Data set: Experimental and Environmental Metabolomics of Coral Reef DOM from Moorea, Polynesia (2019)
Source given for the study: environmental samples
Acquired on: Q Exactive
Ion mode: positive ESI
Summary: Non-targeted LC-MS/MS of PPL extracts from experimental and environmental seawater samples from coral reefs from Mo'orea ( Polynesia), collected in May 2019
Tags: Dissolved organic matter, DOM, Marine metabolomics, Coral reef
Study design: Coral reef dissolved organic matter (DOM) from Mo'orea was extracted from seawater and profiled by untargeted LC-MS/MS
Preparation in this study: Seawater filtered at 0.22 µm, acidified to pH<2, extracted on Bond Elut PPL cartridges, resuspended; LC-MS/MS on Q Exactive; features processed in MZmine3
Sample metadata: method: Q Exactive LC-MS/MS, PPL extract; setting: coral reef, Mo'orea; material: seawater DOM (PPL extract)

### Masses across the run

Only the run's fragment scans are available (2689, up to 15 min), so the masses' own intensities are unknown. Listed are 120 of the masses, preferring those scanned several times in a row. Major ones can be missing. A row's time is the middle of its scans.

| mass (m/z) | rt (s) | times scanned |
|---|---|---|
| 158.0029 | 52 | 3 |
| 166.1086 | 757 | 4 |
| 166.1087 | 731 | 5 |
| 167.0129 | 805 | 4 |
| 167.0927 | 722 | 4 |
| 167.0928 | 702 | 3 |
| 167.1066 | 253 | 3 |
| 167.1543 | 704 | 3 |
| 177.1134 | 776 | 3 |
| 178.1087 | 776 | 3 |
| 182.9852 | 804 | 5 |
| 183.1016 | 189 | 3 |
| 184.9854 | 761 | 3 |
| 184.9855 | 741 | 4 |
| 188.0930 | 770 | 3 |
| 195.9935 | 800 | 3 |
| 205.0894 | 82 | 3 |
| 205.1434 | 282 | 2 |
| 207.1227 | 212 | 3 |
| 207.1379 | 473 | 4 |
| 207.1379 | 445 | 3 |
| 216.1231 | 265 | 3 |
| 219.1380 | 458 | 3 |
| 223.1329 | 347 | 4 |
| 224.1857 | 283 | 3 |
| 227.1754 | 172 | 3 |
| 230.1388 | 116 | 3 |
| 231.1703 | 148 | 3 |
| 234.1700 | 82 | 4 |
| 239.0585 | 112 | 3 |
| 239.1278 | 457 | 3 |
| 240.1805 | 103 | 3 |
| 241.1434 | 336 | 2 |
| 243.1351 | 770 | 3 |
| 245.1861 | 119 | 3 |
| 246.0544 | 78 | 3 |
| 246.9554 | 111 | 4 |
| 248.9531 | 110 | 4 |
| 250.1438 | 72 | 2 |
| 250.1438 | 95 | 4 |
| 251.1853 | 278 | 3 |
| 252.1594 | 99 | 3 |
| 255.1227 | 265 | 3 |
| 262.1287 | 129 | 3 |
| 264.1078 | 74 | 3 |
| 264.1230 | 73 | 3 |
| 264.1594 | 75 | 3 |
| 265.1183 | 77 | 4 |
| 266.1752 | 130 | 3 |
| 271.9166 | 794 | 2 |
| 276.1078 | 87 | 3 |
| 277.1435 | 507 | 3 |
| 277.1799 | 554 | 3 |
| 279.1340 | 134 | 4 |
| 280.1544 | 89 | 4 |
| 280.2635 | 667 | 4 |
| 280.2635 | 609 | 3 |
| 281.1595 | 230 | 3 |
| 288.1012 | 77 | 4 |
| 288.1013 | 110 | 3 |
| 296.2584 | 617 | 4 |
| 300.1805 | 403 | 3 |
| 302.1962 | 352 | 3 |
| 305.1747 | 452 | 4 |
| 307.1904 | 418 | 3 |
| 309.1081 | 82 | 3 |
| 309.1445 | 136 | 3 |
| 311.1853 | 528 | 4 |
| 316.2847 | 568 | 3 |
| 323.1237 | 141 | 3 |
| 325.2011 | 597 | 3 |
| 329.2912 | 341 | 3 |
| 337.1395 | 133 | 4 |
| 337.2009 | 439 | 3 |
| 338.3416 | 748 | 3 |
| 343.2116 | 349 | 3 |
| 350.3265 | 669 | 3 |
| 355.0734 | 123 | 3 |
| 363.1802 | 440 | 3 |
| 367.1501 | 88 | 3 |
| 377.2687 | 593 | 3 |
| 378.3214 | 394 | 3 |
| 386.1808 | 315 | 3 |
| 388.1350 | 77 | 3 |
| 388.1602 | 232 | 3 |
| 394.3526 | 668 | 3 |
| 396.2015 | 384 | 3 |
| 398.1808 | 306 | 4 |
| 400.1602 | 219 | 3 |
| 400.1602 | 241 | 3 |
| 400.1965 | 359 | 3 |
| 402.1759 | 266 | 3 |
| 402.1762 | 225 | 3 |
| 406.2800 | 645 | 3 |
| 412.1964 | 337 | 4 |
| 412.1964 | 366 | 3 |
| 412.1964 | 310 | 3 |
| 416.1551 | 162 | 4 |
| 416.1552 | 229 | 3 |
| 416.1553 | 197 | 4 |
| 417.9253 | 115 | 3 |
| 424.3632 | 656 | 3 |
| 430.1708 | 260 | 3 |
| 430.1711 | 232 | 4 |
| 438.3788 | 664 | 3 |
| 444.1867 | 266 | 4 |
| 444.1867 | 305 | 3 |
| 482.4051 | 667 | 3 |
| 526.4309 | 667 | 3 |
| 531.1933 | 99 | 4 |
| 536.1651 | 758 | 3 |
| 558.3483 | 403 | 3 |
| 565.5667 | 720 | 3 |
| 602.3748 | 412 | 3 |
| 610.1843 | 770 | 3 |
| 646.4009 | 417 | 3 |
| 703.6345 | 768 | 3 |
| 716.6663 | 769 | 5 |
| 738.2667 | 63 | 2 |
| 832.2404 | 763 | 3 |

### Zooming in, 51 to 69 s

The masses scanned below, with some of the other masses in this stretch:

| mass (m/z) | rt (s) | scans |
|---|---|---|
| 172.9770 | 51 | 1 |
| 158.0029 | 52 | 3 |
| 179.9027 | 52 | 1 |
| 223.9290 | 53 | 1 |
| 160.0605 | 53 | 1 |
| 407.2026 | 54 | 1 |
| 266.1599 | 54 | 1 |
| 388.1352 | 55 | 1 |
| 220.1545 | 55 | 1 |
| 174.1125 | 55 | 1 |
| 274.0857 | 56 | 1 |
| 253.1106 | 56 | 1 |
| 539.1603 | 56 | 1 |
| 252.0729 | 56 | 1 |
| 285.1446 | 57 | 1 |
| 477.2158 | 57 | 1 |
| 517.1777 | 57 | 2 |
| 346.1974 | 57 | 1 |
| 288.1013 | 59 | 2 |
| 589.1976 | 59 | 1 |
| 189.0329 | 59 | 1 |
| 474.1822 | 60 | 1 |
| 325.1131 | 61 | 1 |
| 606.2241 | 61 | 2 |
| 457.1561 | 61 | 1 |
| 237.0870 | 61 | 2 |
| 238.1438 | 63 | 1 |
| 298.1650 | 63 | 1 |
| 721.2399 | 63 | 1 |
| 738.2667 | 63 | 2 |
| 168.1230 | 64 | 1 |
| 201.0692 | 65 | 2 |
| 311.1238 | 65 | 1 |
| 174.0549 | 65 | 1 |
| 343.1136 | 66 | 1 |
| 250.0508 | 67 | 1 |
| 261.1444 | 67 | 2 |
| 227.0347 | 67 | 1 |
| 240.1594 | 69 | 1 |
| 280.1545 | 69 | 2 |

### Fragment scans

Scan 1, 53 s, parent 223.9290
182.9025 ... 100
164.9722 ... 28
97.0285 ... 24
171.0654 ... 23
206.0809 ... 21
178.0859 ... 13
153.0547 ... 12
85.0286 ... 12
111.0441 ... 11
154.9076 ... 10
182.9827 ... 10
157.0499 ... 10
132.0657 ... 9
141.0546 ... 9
No formula scored well. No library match.

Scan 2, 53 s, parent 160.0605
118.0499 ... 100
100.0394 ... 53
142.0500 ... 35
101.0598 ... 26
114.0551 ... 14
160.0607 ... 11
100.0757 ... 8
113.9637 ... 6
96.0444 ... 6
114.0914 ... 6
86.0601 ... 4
C6H10NO4+; most likely C6H9NO4 as [M+H]+. No structure assigned.
Peak assignments:
- 160.0607: precursor
- 142.0500: C6H8NO3+
- 118.0499: C4H8NO3+
- 114.0551: C5H8NO2+
- 101.0598: C5H9O2+
- 100.0394: C4H6NO2+
- 96.0444: C5H6NO+
- 86.0601: C4H8NO+

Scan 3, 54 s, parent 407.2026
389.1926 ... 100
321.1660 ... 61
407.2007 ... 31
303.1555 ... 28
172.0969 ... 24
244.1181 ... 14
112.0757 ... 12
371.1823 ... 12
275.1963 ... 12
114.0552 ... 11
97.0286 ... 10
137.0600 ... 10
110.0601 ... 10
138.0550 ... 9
Level 4: C17H30N2O9 | [M+H]+.
Peak assignments:
- 407.2007: precursor
- 389.1926: C17H29N2O8+
- 371.1823: C17H27N2O7+
- 321.1660: C13H25N2O7+
- 303.1555: C13H23N2O6+
- 275.1963: C13H27N2O4+
- 244.1181: C11H18NO5+
- 172.0969: C8H14NO3+
- 138.0550: C7H8NO2+
- 137.0600: C8H9O2+
- 114.0552: C5H8NO2+
- 112.0757: C6H10NO+
- 110.0601: C6H8NO+
- 97.0286: C5H5O2+

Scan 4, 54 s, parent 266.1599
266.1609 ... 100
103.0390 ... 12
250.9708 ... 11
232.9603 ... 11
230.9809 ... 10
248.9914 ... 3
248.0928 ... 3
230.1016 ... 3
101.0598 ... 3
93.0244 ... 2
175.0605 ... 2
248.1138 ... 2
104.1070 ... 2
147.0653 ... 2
Composition C11H24NO6+; not identified further. This scan alone may not settle the call.

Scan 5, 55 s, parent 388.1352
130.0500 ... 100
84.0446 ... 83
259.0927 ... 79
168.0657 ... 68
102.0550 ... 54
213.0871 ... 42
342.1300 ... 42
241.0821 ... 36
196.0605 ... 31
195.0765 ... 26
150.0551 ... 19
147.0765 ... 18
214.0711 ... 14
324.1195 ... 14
Composition C15H22N3O9+; not identified further.
Peak assignments:
- 342.1300: C14H20N3O7+
- 324.1195: C14H18N3O6+
- 259.0927: C10H15N2O6+
- 241.0821: C10H13N2O5+
- 214.0711: C9H12NO5+
- 213.0871: C9H13N2O4+
- 196.0605: C9H10NO4+
- 195.0765: C9H11N2O3+
- 168.0657: C8H10NO3+
- 150.0551: C8H8NO2+
- 147.0765: C5H11N2O3+
- 130.0500: C5H8NO3+
- 102.0550: C4H8NO2+
- 84.0446: C4H6NO+

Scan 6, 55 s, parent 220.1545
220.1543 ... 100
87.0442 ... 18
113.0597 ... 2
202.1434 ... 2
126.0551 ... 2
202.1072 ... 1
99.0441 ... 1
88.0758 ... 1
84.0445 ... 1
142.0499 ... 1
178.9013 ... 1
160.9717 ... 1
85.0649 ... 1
Composition C10H22NO4+; not identified further.
Peak assignments:
- 220.1543: precursor
- 202.1434: C10H20NO3+
- 113.0597: C6H9O2+
- 99.0441: C5H7O2+
- 88.0758: C4H10NO+
- 87.0442: C4H7O2+
- 85.0649: C5H9O+
- 84.0445: C4H6NO+
Candidates for C10H22NO4 [M]+, with the chance of each:
- [4-[(2R)-2,3-dihydroxypropoxy]-4-oxobutyl]-trimethylazanium, C[N+](C)(C)CCCC(=O)OCC(O)CO (0.39)
- other (0.61)

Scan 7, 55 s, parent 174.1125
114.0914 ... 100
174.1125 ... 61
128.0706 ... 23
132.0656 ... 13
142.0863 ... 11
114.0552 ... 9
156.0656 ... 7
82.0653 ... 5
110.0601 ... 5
C8H16NO3+; most likely C8H15NO3 as [M+H]+. No structure assigned.
Peak assignments:
- 174.1125: precursor
- 142.0863: C7H12NO2+
- 132.0656: C5H10NO3+
- 128.0706: C6H10NO2+
- 114.0914: C6H12NO+
- 114.0552: C5H8NO2+
- 110.0601: C6H8NO+
- 82.0653: C5H8N+

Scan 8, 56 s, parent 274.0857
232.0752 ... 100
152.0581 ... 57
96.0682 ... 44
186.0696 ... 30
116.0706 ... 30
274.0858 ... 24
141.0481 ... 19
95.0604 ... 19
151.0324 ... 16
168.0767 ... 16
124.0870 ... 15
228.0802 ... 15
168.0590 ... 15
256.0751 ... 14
C10H16N3O4S+; most likely C10H15N3O4S as [M+H]+. No structure assigned.
Peak assignments:
- 274.0858: precursor
- 256.0751: C10H14N3O3S+
- 232.0752: C8H14N3O3S+
- 228.0802: C9H14N3O2S+
- 186.0696: C7H12N3OS+
- 168.0767: C7H10N3O2+
- 168.0590: C7H10N3S+
- 152.0581: C7H8N2O2+•
- 151.0324: C7H7N2S+
- 141.0481: C6H9N2S+
- 124.0870: C6H10N3+
- 116.0706: C5H10NO2+
- 95.0604: C5H7N2+

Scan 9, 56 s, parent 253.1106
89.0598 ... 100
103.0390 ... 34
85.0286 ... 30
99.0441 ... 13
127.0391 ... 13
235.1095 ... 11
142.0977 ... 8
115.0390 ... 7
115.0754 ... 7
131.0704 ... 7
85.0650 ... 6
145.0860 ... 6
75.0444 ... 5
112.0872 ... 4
Small ions: 145.0860 C7H13O3+, 142.0977 C6H12N3O+, 131.0704 C6H11O3+, 115.0754 C6H11O2+, 103.0390 C4H7O3+, 89.0598 C4H9O2+, 85.0650 C5H9O+. Often a marker: 89.0598 (polyethylene glycol unit); isomers are possible. Tentative formulas, best first: C10H21O5S+, score 0.17. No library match.

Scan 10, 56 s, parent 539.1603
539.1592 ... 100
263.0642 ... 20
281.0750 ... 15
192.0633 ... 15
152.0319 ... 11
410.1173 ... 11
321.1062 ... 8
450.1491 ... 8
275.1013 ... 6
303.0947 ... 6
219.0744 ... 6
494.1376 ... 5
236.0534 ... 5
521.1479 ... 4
Tentative composition C20H28N4NaO12+.
Peak assignments:
- 539.1592: precursor
- 521.1479: C20H26N4NaO11+
- 494.1376: C19H25N3NaO11+
- 450.1491: C18H25N3NaO9+
- 410.1173: C15H21N3NaO9+
- 321.1062: C13H18N2NaO6+
- 281.0750: C10H14N2NaO6+
- 275.1013: C12H16N2NaO4+
- 263.0642: C10H12N2NaO5+
- 236.0534: C9H11NNaO5+
- 219.0744: C9H12N2NaO3+
- 192.0633: C8H11NNaO3+
- 152.0319: C5H7NNaO3+

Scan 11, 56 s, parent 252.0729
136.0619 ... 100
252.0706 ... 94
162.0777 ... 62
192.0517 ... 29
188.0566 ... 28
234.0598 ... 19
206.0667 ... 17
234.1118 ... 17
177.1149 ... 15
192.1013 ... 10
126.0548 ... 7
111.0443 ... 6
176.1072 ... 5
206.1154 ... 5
Likely 2-(9H-purin-6-ylamino)butanedioic acid, O=C(O)CC(Nc1ncnc2[nH]cnc12)C(=O)O (C9H9N5O4, [M+H]+).
Peak assignments:
- 252.0706: precursor
- 206.0667: C8H8N5O2+
- 192.0517: C7H6N5O2+
- 188.0566: C8H6N5O+
- 162.0777: C7H8N5+
- 136.0619: C5H6N5+ protonated adenine
- 126.0548: C6H8NO2+
- 111.0443: C6H7O2+
Candidates for C9H9N5O4 [M+H]+, with the chance of each:
- 2-(9H-purin-6-ylamino)butanedioic acid, O=C(O)CC(Nc1ncnc2[nH]cnc12)C(=O)O (0.70)
- other (0.30)

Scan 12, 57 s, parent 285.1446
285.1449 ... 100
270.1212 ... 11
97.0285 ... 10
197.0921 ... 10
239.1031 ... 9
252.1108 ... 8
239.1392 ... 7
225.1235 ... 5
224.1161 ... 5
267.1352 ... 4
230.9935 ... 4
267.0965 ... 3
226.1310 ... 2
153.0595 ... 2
C13H21N2O5+; most likely C13H20N2O5 as [M+H]+. No structure assigned.
Peak assignments:
- 285.1449: precursor
- 270.1212: C12H18N2O5+•
- 252.1108: C12H16N2O4+•
- 239.1392: C12H19N2O3+
- 239.1031: C11H15N2O4+
- 226.1310: C11H18N2O3+•
- 225.1235: C11H17N2O3+
- 224.1161: C11H16N2O3+•
- 197.0921: C9H13N2O3+
- 97.0285: C5H5O2+
Candidates for C13H20N2O5 [M+H]+, with the chance of each:
- Palythene, CC=CNC1=C(OC)C(=NCC(=O)O)CC(O)(CO)C1 (0.30)
- other (0.70)

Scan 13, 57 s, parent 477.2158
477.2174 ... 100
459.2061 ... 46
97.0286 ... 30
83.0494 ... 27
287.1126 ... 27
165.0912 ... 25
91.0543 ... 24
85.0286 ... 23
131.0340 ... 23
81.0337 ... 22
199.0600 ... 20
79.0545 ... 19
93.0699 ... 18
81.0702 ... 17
Neutral losses: H2O to 459.2061. Small ions: 165.0912 C10H13O2+, 131.0340 C5H7O4+, 97.0286 C5H5O2+, 93.0699 C7H9+, 91.0543 C7H7+, 85.0286 C4H5O2+, 83.0494 C5H7O+, 81.0702 C6H9+, 81.0337 C5H5O+, 79.0545 C6H7+. Often a marker: 91.0543 (benzyl or tropylium); isomers are possible. Tentative formulas, best first: C22H37O9S+, score 0.25. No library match.

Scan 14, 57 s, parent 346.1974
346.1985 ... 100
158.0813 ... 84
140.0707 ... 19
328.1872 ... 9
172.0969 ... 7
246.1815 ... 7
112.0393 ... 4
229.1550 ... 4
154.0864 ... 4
C15H28N3O6+; most likely C15H27N3O6 as [M+H]+. No structure assigned.
Peak assignments:
- 346.1985: precursor
- 328.1872: C15H26N3O5+
- 246.1815: C11H24N3O3+
- 229.1550: C11H21N2O3+
- 172.0969: C8H14NO3+
- 158.0813: C7H12NO3+
- 154.0864: C8H12NO2+
- 140.0707: C7H10NO2+
- 112.0393: C5H6NO2+
Candidates for C15H27N3O6 [M+H]+, with the chance of each:
- O=C(O)CCC(=O)NCCCCNCCCNC(=O)CCC(=O)O (in silico) (0.22)
- other (0.78)

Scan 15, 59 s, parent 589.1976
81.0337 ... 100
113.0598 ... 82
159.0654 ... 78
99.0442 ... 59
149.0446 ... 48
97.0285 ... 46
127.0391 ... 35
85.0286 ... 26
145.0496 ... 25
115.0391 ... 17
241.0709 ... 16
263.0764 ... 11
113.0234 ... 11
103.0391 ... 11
Tentative composition C22H37O18+.
Peak assignments:
- 263.0764: C10H15O8+
- 241.0709: C11H13O6+
- 159.0654: C7H11O4+
- 149.0446: C5H9O5+
- 145.0496: C6H9O4+
- 127.0391: C6H7O3+
- 115.0391: C5H7O3+
- 113.0598: C6H9O2+
- 113.0234: C5H5O3+
- 103.0391: C4H7O3+
- 99.0442: C5H7O2+
- 97.0285: C5H5O2+
- 85.0286: C4H5O2+
- 81.0337: C5H5O+

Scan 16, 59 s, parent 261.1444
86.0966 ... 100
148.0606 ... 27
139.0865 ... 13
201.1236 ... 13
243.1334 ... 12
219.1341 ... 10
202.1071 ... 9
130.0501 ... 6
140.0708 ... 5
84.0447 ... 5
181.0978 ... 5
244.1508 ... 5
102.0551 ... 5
C11H21N2O5+; most likely C11H20N2O5 as [M+H]+. No structure assigned.
Peak assignments:
- 243.1334: C11H19N2O4+
- 219.1341: C9H19N2O4+
- 202.1071: C9H16NO4+
- 201.1236: C9H17N2O3+
- 181.0978: C9H13N2O2+
- 148.0606: C5H10NO4+
- 140.0708: C7H10NO2+
- 139.0865: C7H11N2O+
- 130.0501: C5H8NO3+
- 102.0551: C4H8NO2+
- 86.0966: C5H12N+
- 84.0447: C4H6NO+

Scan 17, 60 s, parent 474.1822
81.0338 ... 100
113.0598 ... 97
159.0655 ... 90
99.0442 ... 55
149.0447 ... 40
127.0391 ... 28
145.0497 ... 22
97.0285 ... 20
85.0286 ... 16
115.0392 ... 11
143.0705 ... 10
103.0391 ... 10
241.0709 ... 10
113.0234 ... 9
C17H32NO14+; most likely C17H28O14 as [M+NH4]+. No structure assigned.
Peak assignments:
- 241.0709: C11H13O6+
- 159.0655: C7H11O4+
- 149.0447: C5H9O5+
- 145.0497: C6H9O4+
- 143.0705: C7H11O3+
- 127.0391: C6H7O3+
- 115.0392: C5H7O3+
- 113.0598: C6H9O2+
- 113.0234: C5H5O3+
- 103.0391: C4H7O3+
- 99.0442: C5H7O2+
- 97.0285: C5H5O2+
- 85.0286: C4H5O2+
- 81.0338: C5H5O+

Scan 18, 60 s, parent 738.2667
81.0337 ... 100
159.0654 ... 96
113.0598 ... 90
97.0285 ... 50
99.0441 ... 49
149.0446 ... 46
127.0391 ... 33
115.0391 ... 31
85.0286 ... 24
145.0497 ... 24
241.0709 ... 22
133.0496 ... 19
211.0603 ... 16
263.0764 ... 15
C27H48NO22+; most likely C27H44O22 as [M+NH4]+. No structure assigned.
Peak assignments:
- 263.0764: C10H15O8+
- 241.0709: C11H13O6+
- 211.0603: C10H11O5+
- 159.0654: C7H11O4+
- 149.0446: C5H9O5+
- 145.0497: C6H9O4+
- 133.0496: C5H9O4+
- 127.0391: C6H7O3+
- 115.0391: C5H7O3+
- 113.0598: C6H9O2+
- 99.0441: C5H7O2+
- 97.0285: C5H5O2+
- 85.0286: C4H5O2+
- 81.0337: C5H5O+

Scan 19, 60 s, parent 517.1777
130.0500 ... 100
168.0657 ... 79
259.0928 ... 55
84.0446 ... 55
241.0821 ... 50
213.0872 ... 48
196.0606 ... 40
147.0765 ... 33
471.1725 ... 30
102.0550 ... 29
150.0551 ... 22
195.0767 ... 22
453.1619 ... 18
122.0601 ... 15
Tentative composition C20H29N4O12+.
Peak assignments:
- 471.1725: C19H27N4O10+
- 453.1619: C19H25N4O9+
- 259.0928: C10H15N2O6+
- 241.0821: C10H13N2O5+
- 213.0872: C9H13N2O4+
- 196.0606: C9H10NO4+
- 195.0767: C9H11N2O3+
- 168.0657: C8H10NO3+
- 150.0551: C8H8NO2+
- 147.0765: C5H11N2O3+
- 130.0500: C5H8NO3+
- 122.0601: C7H8NO+
- 102.0550: C4H8NO2+
- 84.0446: C4H6NO+

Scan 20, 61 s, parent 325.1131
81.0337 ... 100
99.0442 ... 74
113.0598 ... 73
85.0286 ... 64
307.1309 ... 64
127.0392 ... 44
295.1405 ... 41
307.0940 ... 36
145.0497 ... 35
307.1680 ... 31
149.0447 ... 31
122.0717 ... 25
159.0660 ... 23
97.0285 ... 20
Tentative composition C12H21O10+.
Peak assignments:
- 159.0660: C7H11O4+
- 149.0447: C5H9O5+
- 145.0497: C6H9O4+
- 127.0392: C6H7O3+
- 122.0717: C8H10O+•
- 113.0598: C6H9O2+
- 99.0442: C5H7O2+
- 97.0285: C5H5O2+
- 85.0286: C4H5O2+
- 81.0337: C5H5O+

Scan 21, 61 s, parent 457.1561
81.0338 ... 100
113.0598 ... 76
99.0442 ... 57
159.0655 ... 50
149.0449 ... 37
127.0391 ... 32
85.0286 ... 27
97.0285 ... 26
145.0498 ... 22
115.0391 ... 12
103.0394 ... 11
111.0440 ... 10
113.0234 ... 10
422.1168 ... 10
Appears at about the same time as scan 17, and the two masses fit one molecule, C17H28O14, as [M+NH4]+ there and [M+H]+ here. So this ion is probably C17H29O14+.
Peak assignments:
- 159.0655: C7H11O4+
- 149.0449: C5H9O5+
- 145.0498: C6H9O4+
- 127.0391: C6H7O3+
- 115.0391: C5H7O3+
- 113.0598: C6H9O2+
- 113.0234: C5H5O3+
- 111.0440: C6H7O2+
- 103.0394: C4H7O3+
- 99.0442: C5H7O2+
- 97.0285: C5H5O2+
- 85.0286: C4H5O2+
- 81.0338: C5H5O+

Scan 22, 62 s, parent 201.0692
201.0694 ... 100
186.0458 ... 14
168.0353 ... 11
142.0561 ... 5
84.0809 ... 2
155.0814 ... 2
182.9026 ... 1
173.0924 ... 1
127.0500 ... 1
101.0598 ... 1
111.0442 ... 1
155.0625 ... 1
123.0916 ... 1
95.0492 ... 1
C8H13N2O2S+; most likely C8H12N2O2S as [M+H]+. No structure assigned.
Peak assignments:
- 201.0694: precursor
- 186.0458: C7H10N2O2S+•
- 168.0353: C7H8N2OS+•
- 155.0814: C7H11N2O2+
- 127.0500: C5H7N2O2+
- 123.0916: C7H11N2+
- 111.0442: C6H7O2+
- 101.0598: C5H9O2+
- 95.0492: C6H7O+
- 84.0809: C5H10N+

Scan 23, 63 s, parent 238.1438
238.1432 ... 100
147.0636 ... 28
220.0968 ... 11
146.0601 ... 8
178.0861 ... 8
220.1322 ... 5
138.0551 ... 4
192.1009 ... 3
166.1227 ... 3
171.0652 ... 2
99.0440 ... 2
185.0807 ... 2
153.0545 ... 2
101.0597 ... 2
Composition C13H20NO3+; not identified further. Another ion of the same compound would help confirm this.

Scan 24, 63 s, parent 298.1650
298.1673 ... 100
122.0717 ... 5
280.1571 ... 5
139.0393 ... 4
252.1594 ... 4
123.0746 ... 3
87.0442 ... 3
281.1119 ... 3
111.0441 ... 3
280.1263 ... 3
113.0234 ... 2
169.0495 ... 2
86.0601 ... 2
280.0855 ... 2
Neutral losses: CH2O2 to 252.1594. Small ions: 169.0495 C8H9O4+, 139.0393 C7H7O3+, 122.0717 C6H8N3+, 113.0234 C5H5O3+, 111.0441 C6H7O2+, 87.0442 C4H7O2+, 86.0601 C4H8NO+. No formula scored well. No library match.

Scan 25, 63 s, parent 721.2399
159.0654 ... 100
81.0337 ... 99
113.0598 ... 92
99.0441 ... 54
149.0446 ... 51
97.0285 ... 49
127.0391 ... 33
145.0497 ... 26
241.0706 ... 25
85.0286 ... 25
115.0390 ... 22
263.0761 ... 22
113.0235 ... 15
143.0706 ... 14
Elutes with scan 18, and together they fit one molecule, C27H44O22, as [M+NH4]+ there and [M+H]+ here. So this ion is probably C27H45O22+.
Peak assignments:
- 263.0761: C10H15O8+
- 241.0706: C11H13O6+
- 159.0654: C7H11O4+
- 149.0446: C5H9O5+
- 145.0497: C6H9O4+
- 143.0706: C7H11O3+
- 127.0391: C6H7O3+
- 115.0390: C5H7O3+
- 113.0598: C6H9O2+
- 113.0235: C5H5O3+
- 99.0441: C5H7O2+
- 97.0285: C5H5O2+
- 85.0286: C4H5O2+
- 81.0337: C5H5O+

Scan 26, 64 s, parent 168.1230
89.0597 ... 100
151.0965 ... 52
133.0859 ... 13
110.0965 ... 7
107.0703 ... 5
Likely Triethylene glycol, OCCOCCOCCO (C6H14O4, [M+NH4]+).
Peak assignments:
- 151.0965: C6H15O4+
- 133.0859: C6H13O3+
- 107.0703: C4H11O3+
- 89.0597: C4H9O2+
Candidates for C6H14O4 [M+NH4]+, with the chance of each:
- Triethylene glycol, OCCOCCOCCO (0.81)
- other (0.19)

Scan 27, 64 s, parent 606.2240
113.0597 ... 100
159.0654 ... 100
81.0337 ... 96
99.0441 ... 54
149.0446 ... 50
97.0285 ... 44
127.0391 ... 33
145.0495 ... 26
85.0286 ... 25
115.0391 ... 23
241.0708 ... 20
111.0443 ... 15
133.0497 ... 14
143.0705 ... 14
C22H40NO18+; most likely C22H36O18 as [M+NH4]+. No structure assigned.
Peak assignments:
- 241.0708: C11H13O6+
- 159.0654: C7H11O4+
- 149.0446: C5H9O5+
- 145.0495: C6H9O4+
- 143.0705: C7H11O3+
- 133.0497: C5H9O4+
- 127.0391: C6H7O3+
- 115.0391: C5H7O3+
- 113.0597: C6H9O2+
- 111.0443: C6H7O2+
- 99.0441: C5H7O2+
- 97.0285: C5H5O2+
- 85.0286: C4H5O2+
- 81.0337: C5H5O+

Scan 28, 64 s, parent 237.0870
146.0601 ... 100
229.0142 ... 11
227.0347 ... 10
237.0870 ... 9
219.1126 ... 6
Composition C11H13N2O4+; not identified further. This scan alone may not settle the call.
Peak assignments:
- 237.0870: precursor
- 146.0601: C9H8NO+
Candidates for C11H12N2O4 [M+H]+, with the chance of each:
- 3-(3-hydroxy-2-oxo-2,3-dihydro-1H-indol-3-yl)-alanine, NC(CC1(O)C(=O)Nc2ccccc21)C(=O)O (0.31)
- O=C(O)C(Cc1c[nH]c2ccc(O)cc12)NO (0.05)
- Formylkynurenine, NC(CC(=O)c1ccccc1NC=O)C(=O)O (0.04)
- other (0.60)

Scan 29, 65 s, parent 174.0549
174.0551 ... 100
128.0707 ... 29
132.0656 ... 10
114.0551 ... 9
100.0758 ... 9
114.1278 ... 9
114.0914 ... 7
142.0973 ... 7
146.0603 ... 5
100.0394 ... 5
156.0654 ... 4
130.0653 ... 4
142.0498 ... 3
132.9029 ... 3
C10H8NO2+; most likely C10H7NO2 as [M+H]+. No structure assigned.

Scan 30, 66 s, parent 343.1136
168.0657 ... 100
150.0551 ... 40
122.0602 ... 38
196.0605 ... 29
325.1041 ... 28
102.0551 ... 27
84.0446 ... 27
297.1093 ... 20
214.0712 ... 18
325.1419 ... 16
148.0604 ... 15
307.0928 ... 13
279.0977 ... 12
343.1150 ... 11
C14H19N2O8+; most likely C14H18N2O8 as [M+H]+. No structure assigned.
Peak assignments:
- 343.1150: precursor
- 325.1041: C14H17N2O7+
- 307.0928: C14H15N2O6+
- 279.0977: C13H15N2O5+
- 214.0712: C9H12NO5+
- 196.0605: C9H10NO4+
- 168.0657: C8H10NO3+
- 150.0551: C8H8NO2+
- 148.0604: C5H10NO4+
- 122.0602: C7H8NO+
- 102.0551: C4H8NO2+
- 84.0446: C4H6NO+

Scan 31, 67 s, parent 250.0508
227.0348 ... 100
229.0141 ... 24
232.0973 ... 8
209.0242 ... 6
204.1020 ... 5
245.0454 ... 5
Reads as metal adduct ion.

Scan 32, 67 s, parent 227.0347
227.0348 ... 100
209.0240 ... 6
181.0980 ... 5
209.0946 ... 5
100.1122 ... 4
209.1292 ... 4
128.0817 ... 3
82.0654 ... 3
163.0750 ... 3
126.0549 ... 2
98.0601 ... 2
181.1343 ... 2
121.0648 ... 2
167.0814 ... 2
Neutral losses: H2O to 209.0240. Small ions: 98.0601 C5H8NO+, 82.0654 C5H8N+. No formula scored well. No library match.

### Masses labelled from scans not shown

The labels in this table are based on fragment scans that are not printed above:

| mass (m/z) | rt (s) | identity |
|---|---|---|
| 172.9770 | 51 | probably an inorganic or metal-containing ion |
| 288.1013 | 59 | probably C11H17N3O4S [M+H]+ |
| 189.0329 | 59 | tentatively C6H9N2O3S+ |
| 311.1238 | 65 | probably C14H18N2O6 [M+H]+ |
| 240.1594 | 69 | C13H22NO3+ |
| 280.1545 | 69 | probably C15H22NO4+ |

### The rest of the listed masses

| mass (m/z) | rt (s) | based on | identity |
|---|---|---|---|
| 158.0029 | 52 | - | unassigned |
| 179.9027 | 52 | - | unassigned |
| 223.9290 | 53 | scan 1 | unassigned |
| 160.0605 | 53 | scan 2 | probably C6H9NO4 [M+H]+ |
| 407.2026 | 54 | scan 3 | probably C17H30N2O9 [M+H]+ |
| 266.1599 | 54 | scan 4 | probably C11H24NO6+ |
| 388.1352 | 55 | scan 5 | C15H22N3O9+ |
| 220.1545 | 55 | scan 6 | C10H22NO4+ |
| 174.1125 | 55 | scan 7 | probably C8H15NO3 [M+H]+ |
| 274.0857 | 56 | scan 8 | probably C10H15N3O4S [M+H]+ |
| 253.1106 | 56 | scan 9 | unassigned |
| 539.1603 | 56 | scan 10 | tentatively C20H28N4NaO12+ |
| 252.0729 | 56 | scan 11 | likely 2-(9H-purin-6-ylamino)butanedioic acid, C9H9N5O4 [M+H]+ |
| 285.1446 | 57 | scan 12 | probably C13H20N2O5 [M+H]+ |
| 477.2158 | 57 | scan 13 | unassigned |
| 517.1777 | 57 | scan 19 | tentatively C20H29N4O12+ |
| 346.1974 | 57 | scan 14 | probably C15H27N3O6 [M+H]+ |
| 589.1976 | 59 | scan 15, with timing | probably [M+H]+ of the molecule that gives 606.2241 (C22H36O18) |
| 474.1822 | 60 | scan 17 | probably C17H28O14 [M+NH4]+ |
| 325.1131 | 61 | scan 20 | tentatively C12H21O10+ |
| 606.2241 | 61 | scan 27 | probably C22H36O18 [M+NH4]+ |
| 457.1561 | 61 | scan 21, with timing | probably [M+H]+ of the molecule that gives 474.1822 (C17H28O14) |
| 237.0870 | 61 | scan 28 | probably C11H13N2O4+ |
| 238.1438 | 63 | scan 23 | probably C13H20NO3+ |
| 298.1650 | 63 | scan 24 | unassigned |
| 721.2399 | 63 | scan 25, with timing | probably [M+H]+ of the molecule that gives 738.2667 (C27H44O22) |
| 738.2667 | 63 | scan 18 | probably C27H44O22 [M+NH4]+ |
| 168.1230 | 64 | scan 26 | likely Triethylene glycol, C6H14O4 [M+NH4]+, usually a lab contaminant |
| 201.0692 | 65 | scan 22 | probably C8H12N2O2S [M+H]+ |
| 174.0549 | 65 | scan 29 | probably C10H7NO2 [M+H]+ |
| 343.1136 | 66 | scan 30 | probably C14H18N2O8 [M+H]+ |
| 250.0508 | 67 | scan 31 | probably a metal adduct ion |
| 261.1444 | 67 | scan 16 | probably C11H20N2O5 [M+H]+ |
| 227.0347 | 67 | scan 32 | unassigned |

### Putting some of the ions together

- At 60 s, 2 masses probably come from one molecule, C17H28O14: 474.1822 [M+NH4]+ and 457.1561 [M+H]+.
- At 61 s, 2 masses probably come from one molecule, C22H36O18: 606.2241 [M+NH4]+ and 589.1976 [M+H]+.
- At 63 s, 2 masses probably come from one molecule, C27H44O22: 738.2667 [M+NH4]+ and 721.2399 [M+H]+.